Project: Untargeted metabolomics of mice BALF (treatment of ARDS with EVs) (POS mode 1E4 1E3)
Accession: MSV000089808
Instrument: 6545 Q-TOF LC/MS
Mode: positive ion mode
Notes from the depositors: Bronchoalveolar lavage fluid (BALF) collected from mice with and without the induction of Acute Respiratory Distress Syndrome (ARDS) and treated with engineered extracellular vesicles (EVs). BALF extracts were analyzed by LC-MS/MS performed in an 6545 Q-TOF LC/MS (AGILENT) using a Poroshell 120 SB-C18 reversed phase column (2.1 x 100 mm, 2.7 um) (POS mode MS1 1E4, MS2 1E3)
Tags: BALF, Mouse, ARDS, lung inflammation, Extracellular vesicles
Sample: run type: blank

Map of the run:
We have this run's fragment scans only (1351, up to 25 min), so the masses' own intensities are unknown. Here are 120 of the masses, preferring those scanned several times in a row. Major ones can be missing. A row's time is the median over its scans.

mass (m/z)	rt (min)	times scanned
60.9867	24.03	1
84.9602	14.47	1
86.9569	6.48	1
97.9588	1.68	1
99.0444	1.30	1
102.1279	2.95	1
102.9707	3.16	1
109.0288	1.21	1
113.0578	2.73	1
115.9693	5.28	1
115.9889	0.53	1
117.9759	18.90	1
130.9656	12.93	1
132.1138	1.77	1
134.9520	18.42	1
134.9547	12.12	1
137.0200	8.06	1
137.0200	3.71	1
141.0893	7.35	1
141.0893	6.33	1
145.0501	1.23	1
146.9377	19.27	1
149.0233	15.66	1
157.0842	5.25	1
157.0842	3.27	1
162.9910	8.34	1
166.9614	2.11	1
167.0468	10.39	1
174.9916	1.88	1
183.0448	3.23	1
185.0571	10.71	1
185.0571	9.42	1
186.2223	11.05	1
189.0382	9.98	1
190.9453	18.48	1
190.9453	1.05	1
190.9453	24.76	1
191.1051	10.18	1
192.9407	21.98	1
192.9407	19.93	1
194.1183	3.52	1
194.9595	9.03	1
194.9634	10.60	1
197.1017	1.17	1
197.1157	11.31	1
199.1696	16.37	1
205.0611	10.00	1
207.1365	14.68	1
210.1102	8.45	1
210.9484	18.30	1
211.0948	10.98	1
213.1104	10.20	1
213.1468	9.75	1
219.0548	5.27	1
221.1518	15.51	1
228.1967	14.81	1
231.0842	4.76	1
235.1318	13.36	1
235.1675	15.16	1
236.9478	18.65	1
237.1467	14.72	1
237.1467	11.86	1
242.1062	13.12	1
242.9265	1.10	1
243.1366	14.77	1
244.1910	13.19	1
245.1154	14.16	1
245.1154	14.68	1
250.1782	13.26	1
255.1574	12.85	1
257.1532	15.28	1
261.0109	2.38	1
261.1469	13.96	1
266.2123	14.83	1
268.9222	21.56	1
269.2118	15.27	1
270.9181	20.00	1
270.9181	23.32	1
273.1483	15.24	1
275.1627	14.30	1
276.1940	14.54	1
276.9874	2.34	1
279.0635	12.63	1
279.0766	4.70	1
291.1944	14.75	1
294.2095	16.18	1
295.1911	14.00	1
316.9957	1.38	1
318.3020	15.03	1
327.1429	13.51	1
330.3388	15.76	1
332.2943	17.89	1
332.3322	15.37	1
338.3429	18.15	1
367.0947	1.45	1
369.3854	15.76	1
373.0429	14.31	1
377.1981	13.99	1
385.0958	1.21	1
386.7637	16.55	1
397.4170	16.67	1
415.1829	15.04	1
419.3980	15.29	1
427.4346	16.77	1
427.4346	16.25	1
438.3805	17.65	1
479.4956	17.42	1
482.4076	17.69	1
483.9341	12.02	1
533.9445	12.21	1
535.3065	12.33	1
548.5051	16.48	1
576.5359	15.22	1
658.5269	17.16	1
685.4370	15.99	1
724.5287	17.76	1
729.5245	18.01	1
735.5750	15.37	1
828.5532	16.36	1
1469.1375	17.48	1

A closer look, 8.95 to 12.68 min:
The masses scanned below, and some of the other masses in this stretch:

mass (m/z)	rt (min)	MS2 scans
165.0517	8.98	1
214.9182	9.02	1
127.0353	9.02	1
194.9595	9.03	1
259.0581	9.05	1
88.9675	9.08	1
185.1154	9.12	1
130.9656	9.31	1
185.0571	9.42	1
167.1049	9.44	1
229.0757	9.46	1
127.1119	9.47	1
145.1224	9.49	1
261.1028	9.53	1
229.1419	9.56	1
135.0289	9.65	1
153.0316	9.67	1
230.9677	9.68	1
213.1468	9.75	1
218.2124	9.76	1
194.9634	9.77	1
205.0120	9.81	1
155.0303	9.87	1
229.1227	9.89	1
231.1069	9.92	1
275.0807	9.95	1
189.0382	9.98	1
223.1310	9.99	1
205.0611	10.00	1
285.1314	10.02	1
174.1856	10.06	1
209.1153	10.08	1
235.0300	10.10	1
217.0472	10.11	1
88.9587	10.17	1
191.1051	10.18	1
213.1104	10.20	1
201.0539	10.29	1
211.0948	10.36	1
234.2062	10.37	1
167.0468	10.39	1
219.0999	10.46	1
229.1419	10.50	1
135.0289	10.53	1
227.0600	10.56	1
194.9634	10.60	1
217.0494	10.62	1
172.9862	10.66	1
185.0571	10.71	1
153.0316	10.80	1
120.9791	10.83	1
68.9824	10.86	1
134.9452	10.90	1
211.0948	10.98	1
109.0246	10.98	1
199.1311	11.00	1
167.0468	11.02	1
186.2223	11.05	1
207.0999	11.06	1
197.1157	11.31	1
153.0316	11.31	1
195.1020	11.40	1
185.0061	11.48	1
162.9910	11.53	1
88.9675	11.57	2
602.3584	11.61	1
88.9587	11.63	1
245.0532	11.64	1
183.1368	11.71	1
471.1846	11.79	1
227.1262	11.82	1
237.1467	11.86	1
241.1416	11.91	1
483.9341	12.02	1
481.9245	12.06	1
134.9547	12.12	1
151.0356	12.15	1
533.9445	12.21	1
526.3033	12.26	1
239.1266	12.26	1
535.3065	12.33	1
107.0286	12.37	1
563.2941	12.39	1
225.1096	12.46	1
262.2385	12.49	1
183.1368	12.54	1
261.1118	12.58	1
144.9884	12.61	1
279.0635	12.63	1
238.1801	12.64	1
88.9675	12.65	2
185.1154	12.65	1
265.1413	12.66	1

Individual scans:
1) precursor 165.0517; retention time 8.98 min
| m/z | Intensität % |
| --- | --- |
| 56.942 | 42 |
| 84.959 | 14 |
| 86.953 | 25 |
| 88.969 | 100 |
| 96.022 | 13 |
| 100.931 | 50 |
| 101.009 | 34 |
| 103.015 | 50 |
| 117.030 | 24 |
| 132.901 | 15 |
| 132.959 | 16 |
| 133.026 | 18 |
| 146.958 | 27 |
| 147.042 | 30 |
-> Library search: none. Formula: undetermined. Losses from the precursor: H2O to 147.042, CH4O to 133.026.

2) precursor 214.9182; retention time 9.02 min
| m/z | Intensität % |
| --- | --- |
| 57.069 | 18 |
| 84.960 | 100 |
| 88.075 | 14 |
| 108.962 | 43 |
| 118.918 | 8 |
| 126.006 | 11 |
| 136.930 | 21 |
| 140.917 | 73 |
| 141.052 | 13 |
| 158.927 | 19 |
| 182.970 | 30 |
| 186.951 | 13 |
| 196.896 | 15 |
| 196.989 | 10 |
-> Likely inorganic or metal-containing ion. This scan alone may not settle the call.

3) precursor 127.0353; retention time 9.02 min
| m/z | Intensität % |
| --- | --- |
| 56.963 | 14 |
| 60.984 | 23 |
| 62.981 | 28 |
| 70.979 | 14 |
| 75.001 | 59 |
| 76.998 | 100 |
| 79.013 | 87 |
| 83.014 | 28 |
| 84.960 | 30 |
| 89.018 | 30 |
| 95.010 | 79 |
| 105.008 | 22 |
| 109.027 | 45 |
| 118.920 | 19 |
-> Likely magnesium adduct ion: MgC3H7N2O2+.

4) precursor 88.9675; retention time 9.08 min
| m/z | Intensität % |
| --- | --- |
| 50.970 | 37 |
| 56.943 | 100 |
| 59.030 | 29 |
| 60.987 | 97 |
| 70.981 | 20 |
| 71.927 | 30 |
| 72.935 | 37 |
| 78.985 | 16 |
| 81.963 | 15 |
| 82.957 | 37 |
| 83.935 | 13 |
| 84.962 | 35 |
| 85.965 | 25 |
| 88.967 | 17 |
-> Likely inorganic or metal-containing ion. This scan alone may not settle the call.

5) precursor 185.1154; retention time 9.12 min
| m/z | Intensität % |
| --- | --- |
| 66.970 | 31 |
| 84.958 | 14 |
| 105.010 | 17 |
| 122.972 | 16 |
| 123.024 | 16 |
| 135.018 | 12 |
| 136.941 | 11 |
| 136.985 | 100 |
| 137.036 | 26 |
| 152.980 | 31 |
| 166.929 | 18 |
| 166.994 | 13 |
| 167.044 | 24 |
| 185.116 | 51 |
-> Ion formula C8H18NaO3+; adduct and structure open. This ion alone may not settle the call. Much of the strong signal is not assigned to this ion.

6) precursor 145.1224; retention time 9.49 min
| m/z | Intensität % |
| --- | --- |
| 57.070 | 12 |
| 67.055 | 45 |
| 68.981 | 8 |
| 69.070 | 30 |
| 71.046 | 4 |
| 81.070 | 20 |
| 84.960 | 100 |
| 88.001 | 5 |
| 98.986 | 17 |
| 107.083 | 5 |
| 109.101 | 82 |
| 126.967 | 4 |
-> Ion formula C8H17O2+; adduct and structure open. This ion alone may not settle the call.
Annotated peaks: 57.070: C4H9+ loss of C4H8O2 | 67.055: C5H7+ | 69.070: C5H9+ loss of C3H8O2 | 81.070: C6H9+ | 109.101: C8H13+ loss of 2 H2O

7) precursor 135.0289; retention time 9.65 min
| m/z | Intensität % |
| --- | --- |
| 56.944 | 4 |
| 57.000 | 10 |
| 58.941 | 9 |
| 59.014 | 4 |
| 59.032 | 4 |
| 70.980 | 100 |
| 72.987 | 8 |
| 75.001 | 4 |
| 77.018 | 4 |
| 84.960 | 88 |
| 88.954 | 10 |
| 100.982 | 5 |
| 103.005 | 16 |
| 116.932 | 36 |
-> Likely inorganic or metal-containing ion.

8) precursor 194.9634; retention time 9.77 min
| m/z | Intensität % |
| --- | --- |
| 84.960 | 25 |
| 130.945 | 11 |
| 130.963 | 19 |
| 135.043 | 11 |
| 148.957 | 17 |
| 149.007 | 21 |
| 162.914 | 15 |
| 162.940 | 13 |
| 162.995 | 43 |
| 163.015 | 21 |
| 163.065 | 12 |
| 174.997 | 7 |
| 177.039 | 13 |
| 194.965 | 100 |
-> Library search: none. Formula: undetermined. Losses from the precursor: CH2O2 to 148.957, CH2O2 + H2O to 130.945.

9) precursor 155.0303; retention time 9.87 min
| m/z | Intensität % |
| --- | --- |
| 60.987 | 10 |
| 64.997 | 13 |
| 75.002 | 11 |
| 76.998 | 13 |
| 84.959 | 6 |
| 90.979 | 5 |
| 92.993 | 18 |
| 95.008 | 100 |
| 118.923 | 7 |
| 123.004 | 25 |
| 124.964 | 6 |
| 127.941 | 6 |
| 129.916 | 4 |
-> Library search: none. Formula: undetermined. Losses from the precursor: CH4O to 123.004, C2H4O2 to 95.008.

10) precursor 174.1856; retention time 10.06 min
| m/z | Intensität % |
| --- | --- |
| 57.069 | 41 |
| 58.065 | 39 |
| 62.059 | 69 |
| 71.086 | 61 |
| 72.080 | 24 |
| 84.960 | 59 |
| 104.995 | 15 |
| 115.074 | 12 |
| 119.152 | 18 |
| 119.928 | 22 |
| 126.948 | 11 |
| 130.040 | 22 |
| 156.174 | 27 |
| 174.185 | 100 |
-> Likely formula C10H23NO ([M+H]+, ion C10H24NO+). Likely class: Organonitrogen compounds.
Annotated peaks: 57.069: C4H9+ loss of C6H15NO | 58.065: C3H8N+ loss of C7H16O | 62.059: C2H8NO+ loss of C8H16 | 71.086: C5H11+ loss of C5H13NO | 72.080: C4H10N+ loss of C6H14O | 156.174: C10H22N+ loss of H2O | 174.185: C10H24NO+ precursor
Structure candidates for C10H23NO [M+H]+, most likely first: 2-(dibutylamino)ethanol, CCCCN(CCO)CCCC 0.25 | 1-(heptan-2-ylamino)propan-2-ol, CCCCCC(C)NCC(C)O 0.04 | other 0.71

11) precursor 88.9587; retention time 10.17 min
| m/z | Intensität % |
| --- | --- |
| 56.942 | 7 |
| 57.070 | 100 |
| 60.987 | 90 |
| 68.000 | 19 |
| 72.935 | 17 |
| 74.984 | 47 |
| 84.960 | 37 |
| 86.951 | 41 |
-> Likely inorganic or metal-containing ion.

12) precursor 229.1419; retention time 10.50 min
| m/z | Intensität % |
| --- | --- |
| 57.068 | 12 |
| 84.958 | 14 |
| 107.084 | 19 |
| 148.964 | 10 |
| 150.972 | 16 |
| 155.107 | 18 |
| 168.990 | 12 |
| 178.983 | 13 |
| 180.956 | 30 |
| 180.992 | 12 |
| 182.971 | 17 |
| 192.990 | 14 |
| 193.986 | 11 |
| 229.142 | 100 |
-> Ion formula C10H22NaO4+; adduct and structure open. This ion alone may not settle the call.

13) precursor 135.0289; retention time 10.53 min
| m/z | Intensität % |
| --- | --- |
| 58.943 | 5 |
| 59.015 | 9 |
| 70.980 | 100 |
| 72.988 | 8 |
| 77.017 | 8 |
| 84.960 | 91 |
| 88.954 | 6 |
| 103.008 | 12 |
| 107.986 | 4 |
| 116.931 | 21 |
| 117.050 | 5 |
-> Likely inorganic or metal-containing ion.

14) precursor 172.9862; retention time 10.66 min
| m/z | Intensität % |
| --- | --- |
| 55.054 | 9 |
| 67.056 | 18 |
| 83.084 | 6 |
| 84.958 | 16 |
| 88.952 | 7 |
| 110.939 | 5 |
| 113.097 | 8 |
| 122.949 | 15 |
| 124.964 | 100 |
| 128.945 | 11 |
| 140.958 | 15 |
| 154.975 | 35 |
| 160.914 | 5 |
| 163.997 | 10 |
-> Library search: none. Ranked ion formulas (unconfirmed): C4H6KO5+ 0.09. Losses from the precursor: H2O to 154.975.

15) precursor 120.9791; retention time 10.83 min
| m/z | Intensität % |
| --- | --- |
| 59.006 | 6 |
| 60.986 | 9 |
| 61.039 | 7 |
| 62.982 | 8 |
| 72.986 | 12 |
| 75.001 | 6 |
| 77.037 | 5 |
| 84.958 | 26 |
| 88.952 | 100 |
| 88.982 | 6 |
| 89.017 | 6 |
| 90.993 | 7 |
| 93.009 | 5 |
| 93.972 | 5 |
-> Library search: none. Formula: undetermined. Losses from the precursor: CH4O to 88.952, 2 H2O to 84.958.

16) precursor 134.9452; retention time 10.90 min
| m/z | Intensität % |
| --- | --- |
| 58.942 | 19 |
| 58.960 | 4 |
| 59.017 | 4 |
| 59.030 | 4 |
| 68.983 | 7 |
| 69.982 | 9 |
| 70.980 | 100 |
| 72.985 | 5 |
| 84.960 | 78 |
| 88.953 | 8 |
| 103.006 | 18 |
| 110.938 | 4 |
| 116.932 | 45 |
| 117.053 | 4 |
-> Likely inorganic or metal-containing ion.

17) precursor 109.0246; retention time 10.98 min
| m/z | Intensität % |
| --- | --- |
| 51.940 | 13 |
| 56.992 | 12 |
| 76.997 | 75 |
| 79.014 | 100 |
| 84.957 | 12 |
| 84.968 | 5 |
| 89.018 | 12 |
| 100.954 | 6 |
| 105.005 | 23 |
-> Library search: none. Formula: undetermined. Losses from the precursor: HF to 89.018, CH2O to 79.014, CH4O to 76.997.

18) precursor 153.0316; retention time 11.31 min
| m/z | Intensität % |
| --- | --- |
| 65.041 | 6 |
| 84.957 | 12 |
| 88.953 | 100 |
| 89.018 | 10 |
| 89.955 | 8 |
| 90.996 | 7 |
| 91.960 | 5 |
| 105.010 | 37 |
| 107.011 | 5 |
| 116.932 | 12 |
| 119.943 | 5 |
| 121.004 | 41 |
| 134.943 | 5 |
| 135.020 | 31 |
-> Tentative composition C4H10O4P+. Much of the strong signal is not assigned to this ion.

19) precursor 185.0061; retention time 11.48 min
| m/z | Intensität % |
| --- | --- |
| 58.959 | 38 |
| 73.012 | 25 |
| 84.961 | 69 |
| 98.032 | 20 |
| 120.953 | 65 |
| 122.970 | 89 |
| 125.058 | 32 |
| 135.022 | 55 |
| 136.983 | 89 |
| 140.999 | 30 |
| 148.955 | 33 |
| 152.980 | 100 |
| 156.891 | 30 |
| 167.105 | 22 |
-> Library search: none. Formula: undetermined. Losses from the precursor: CH4O to 152.980.

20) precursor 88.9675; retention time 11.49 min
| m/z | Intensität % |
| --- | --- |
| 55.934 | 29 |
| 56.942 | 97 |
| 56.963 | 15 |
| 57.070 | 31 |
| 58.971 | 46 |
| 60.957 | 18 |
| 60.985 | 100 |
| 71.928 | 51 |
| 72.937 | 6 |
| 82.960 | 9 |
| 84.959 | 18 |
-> Likely inorganic or metal-containing ion.

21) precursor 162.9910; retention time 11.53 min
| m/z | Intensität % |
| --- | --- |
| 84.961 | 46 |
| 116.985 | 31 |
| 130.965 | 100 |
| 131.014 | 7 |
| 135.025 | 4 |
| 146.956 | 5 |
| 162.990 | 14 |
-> Likely inorganic or metal-containing ion.

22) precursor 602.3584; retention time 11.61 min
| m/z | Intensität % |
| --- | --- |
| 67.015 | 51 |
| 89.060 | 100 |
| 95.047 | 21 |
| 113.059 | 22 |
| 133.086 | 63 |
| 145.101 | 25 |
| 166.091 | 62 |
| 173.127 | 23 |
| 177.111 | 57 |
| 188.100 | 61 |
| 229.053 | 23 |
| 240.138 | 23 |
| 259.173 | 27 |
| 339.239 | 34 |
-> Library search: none. Formula: undetermined.

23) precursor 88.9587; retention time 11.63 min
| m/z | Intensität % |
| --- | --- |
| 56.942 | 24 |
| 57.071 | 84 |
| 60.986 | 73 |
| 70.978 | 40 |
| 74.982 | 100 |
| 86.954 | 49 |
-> Likely inorganic or metal-containing ion.

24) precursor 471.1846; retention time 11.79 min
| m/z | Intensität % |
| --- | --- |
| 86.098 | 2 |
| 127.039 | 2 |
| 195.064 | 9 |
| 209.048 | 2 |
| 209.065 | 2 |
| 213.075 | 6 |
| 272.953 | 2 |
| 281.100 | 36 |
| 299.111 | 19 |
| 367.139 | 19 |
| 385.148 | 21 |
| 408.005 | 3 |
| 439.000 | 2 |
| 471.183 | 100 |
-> Likely CC(O)CC(=O)OC(C)CC(=O)OC(C)CC(=O)OC(C)CC(=O)OC(C)CC(=O)O (C20H32O11, [M+Na]+).
Annotated peaks: 127.039: C6H7O3+ | 209.065: C7H13O7+ | 471.183: C20H32NaO11+ precursor
Structure candidates for C20H32O11 [M+Na]+, most likely first: CC(O)CC(=O)OC(C)CC(=O)OC(C)CC(=O)OC(C)CC(=O)OC(C)CC(=O)O 0.76 | other 0.24

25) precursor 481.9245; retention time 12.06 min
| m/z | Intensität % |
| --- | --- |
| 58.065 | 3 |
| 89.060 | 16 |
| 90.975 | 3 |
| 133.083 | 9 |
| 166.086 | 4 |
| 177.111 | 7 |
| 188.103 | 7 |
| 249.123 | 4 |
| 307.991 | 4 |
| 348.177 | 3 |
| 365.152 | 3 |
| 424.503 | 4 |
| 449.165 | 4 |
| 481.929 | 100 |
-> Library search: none. Formula: undetermined.

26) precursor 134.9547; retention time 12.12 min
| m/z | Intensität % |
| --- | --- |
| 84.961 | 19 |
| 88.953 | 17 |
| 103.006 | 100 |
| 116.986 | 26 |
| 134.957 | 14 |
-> Likely inorganic or metal-containing ion.

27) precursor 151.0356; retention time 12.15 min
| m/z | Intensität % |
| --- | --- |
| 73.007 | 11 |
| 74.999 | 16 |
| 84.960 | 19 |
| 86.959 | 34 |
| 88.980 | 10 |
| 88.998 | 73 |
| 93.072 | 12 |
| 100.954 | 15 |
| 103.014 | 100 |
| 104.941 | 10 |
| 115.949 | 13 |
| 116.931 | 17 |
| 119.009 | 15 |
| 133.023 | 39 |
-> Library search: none. Formula: undetermined. Losses from the precursor: H2O to 133.023, CH4O to 119.009.

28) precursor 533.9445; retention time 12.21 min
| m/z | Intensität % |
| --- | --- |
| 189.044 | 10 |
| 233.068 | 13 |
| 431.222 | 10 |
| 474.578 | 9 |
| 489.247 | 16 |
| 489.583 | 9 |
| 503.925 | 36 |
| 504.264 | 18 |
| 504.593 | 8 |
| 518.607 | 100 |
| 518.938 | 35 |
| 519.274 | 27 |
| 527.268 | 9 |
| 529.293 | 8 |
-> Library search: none. Formula: undetermined.

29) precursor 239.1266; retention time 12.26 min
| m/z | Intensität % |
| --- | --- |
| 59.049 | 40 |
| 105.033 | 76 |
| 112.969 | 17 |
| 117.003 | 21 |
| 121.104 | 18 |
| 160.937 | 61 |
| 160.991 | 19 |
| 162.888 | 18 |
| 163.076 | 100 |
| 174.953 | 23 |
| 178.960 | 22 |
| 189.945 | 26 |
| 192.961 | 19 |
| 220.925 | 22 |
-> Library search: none. Formula: undetermined.

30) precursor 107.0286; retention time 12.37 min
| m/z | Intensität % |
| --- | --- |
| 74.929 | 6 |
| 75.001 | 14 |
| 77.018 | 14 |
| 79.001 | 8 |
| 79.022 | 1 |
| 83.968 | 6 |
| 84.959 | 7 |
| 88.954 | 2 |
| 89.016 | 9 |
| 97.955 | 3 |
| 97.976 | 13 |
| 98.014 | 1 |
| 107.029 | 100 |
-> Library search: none. Formula: undetermined. Losses from the precursor: CH2O to 77.018, CH4O to 75.001.

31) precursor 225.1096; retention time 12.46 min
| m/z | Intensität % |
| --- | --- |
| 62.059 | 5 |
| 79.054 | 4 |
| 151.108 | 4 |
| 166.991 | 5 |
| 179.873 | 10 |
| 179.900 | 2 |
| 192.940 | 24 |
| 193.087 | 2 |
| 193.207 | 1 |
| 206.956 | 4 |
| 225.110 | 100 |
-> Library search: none. Formula: undetermined. Losses from the precursor: C2H2O3 to 151.108.

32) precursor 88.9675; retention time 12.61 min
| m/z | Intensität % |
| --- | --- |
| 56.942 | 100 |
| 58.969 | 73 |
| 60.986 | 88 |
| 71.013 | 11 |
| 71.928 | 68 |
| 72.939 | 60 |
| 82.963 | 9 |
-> Likely inorganic or metal-containing ion.

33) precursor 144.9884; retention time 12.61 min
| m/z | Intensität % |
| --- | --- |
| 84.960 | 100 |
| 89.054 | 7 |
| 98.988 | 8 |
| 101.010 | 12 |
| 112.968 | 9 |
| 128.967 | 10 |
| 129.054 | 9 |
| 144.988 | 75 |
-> Likely inorganic or metal-containing ion.

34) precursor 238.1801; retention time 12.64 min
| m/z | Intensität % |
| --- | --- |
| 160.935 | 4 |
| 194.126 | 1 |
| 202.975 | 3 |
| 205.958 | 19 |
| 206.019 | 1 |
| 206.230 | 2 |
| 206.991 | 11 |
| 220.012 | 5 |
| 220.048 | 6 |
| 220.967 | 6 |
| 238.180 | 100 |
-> Tentative composition C12H25NNaO2+. This ion alone may not settle the call.

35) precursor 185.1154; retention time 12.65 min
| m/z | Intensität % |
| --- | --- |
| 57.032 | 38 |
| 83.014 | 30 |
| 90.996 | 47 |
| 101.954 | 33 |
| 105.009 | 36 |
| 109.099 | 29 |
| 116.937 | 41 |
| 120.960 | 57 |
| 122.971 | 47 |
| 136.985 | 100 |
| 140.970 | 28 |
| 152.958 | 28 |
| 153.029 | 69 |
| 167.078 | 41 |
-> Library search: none. Formula: undetermined.

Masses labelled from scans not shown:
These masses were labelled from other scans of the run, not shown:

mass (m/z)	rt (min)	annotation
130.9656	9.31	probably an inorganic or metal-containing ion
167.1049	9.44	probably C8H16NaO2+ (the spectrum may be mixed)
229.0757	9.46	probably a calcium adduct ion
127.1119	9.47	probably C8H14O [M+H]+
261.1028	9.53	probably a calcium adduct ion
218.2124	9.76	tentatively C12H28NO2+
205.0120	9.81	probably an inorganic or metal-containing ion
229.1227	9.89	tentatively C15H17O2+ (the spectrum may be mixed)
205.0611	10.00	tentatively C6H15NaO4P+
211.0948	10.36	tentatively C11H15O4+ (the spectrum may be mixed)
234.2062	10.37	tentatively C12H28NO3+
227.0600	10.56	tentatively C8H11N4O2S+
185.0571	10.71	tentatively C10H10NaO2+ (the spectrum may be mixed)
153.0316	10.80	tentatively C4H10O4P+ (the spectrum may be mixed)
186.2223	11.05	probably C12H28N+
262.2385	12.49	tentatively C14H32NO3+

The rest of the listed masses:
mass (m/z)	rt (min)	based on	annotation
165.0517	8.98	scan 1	not assigned
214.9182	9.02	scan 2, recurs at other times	probably an inorganic or metal-containing ion (perhaps background, or a peak's tail)
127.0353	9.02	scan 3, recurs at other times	probably a magnesium adduct ion (perhaps background, or a peak's tail)
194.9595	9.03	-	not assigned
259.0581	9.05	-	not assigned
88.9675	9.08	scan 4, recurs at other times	probably an inorganic or metal-containing ion (perhaps background, or a peak's tail)
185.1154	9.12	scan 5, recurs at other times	probably C8H18NaO3+ (the spectrum may be mixed) (perhaps background, or a peak's tail)
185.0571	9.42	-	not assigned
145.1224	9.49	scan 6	probably C8H17O2+
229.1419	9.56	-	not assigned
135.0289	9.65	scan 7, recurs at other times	probably an inorganic or metal-containing ion (perhaps background, or a peak's tail)
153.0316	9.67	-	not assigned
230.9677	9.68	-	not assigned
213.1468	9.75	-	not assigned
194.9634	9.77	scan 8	not assigned
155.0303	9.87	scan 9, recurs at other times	not assigned (perhaps background, or a peak's tail)
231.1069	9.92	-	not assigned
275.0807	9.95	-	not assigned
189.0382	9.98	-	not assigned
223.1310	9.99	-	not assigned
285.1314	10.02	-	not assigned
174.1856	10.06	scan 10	probably C10H23NO [M+H]+
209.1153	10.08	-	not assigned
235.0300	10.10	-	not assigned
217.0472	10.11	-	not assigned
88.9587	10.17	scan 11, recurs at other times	probably an inorganic or metal-containing ion (perhaps background, or a peak's tail)
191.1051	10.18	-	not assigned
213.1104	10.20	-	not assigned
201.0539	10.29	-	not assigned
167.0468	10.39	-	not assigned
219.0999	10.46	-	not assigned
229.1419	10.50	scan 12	probably C10H22NaO4+
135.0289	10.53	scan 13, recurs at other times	probably an inorganic or metal-containing ion (perhaps background, or a peak's tail)
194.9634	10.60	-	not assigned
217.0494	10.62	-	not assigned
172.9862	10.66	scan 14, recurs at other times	not assigned (perhaps background, or a peak's tail)
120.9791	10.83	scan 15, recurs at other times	not assigned (perhaps background, or a peak's tail)
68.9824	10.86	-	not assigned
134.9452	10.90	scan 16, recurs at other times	probably an inorganic or metal-containing ion (perhaps background, or a peak's tail)
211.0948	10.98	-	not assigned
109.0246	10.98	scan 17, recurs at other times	not assigned (perhaps background, or a peak's tail)
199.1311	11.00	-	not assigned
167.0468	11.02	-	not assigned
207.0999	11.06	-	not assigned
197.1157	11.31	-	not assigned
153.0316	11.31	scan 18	tentatively C4H10O4P+ (the spectrum may be mixed)
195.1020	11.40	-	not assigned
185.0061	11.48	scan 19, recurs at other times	not assigned (perhaps background, or a peak's tail)
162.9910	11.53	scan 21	probably an inorganic or metal-containing ion
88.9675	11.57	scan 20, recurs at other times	probably an inorganic or metal-containing ion (perhaps background, or a peak's tail)
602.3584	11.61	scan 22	not assigned
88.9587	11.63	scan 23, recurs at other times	probably an inorganic or metal-containing ion (perhaps background, or a peak's tail)
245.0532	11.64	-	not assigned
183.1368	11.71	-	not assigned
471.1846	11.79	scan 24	likely CC(O)CC(=O)OC(C)CC(=O)OC(C)CC(=O)OC(C)CC(=O)OC(C)CC(=O)O, C20H32O11 [M+Na]+
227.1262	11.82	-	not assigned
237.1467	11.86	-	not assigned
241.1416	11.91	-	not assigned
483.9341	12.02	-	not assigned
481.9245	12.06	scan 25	not assigned
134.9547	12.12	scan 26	probably an inorganic or metal-containing ion
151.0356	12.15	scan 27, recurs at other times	not assigned (perhaps background, or a peak's tail)
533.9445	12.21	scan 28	not assigned
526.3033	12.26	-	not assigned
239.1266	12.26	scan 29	not assigned
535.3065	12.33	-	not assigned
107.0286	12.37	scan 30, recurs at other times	not assigned (perhaps background, or a peak's tail)
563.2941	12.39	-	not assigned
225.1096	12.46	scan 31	not assigned
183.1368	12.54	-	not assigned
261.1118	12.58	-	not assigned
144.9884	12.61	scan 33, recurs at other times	probably an inorganic or metal-containing ion (perhaps background, or a peak's tail)
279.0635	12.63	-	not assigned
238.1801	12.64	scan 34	tentatively C12H25NNaO2+
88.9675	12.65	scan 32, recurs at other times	probably an inorganic or metal-containing ion (perhaps background, or a peak's tail)
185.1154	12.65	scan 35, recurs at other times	not assigned (perhaps background, or a peak's tail)
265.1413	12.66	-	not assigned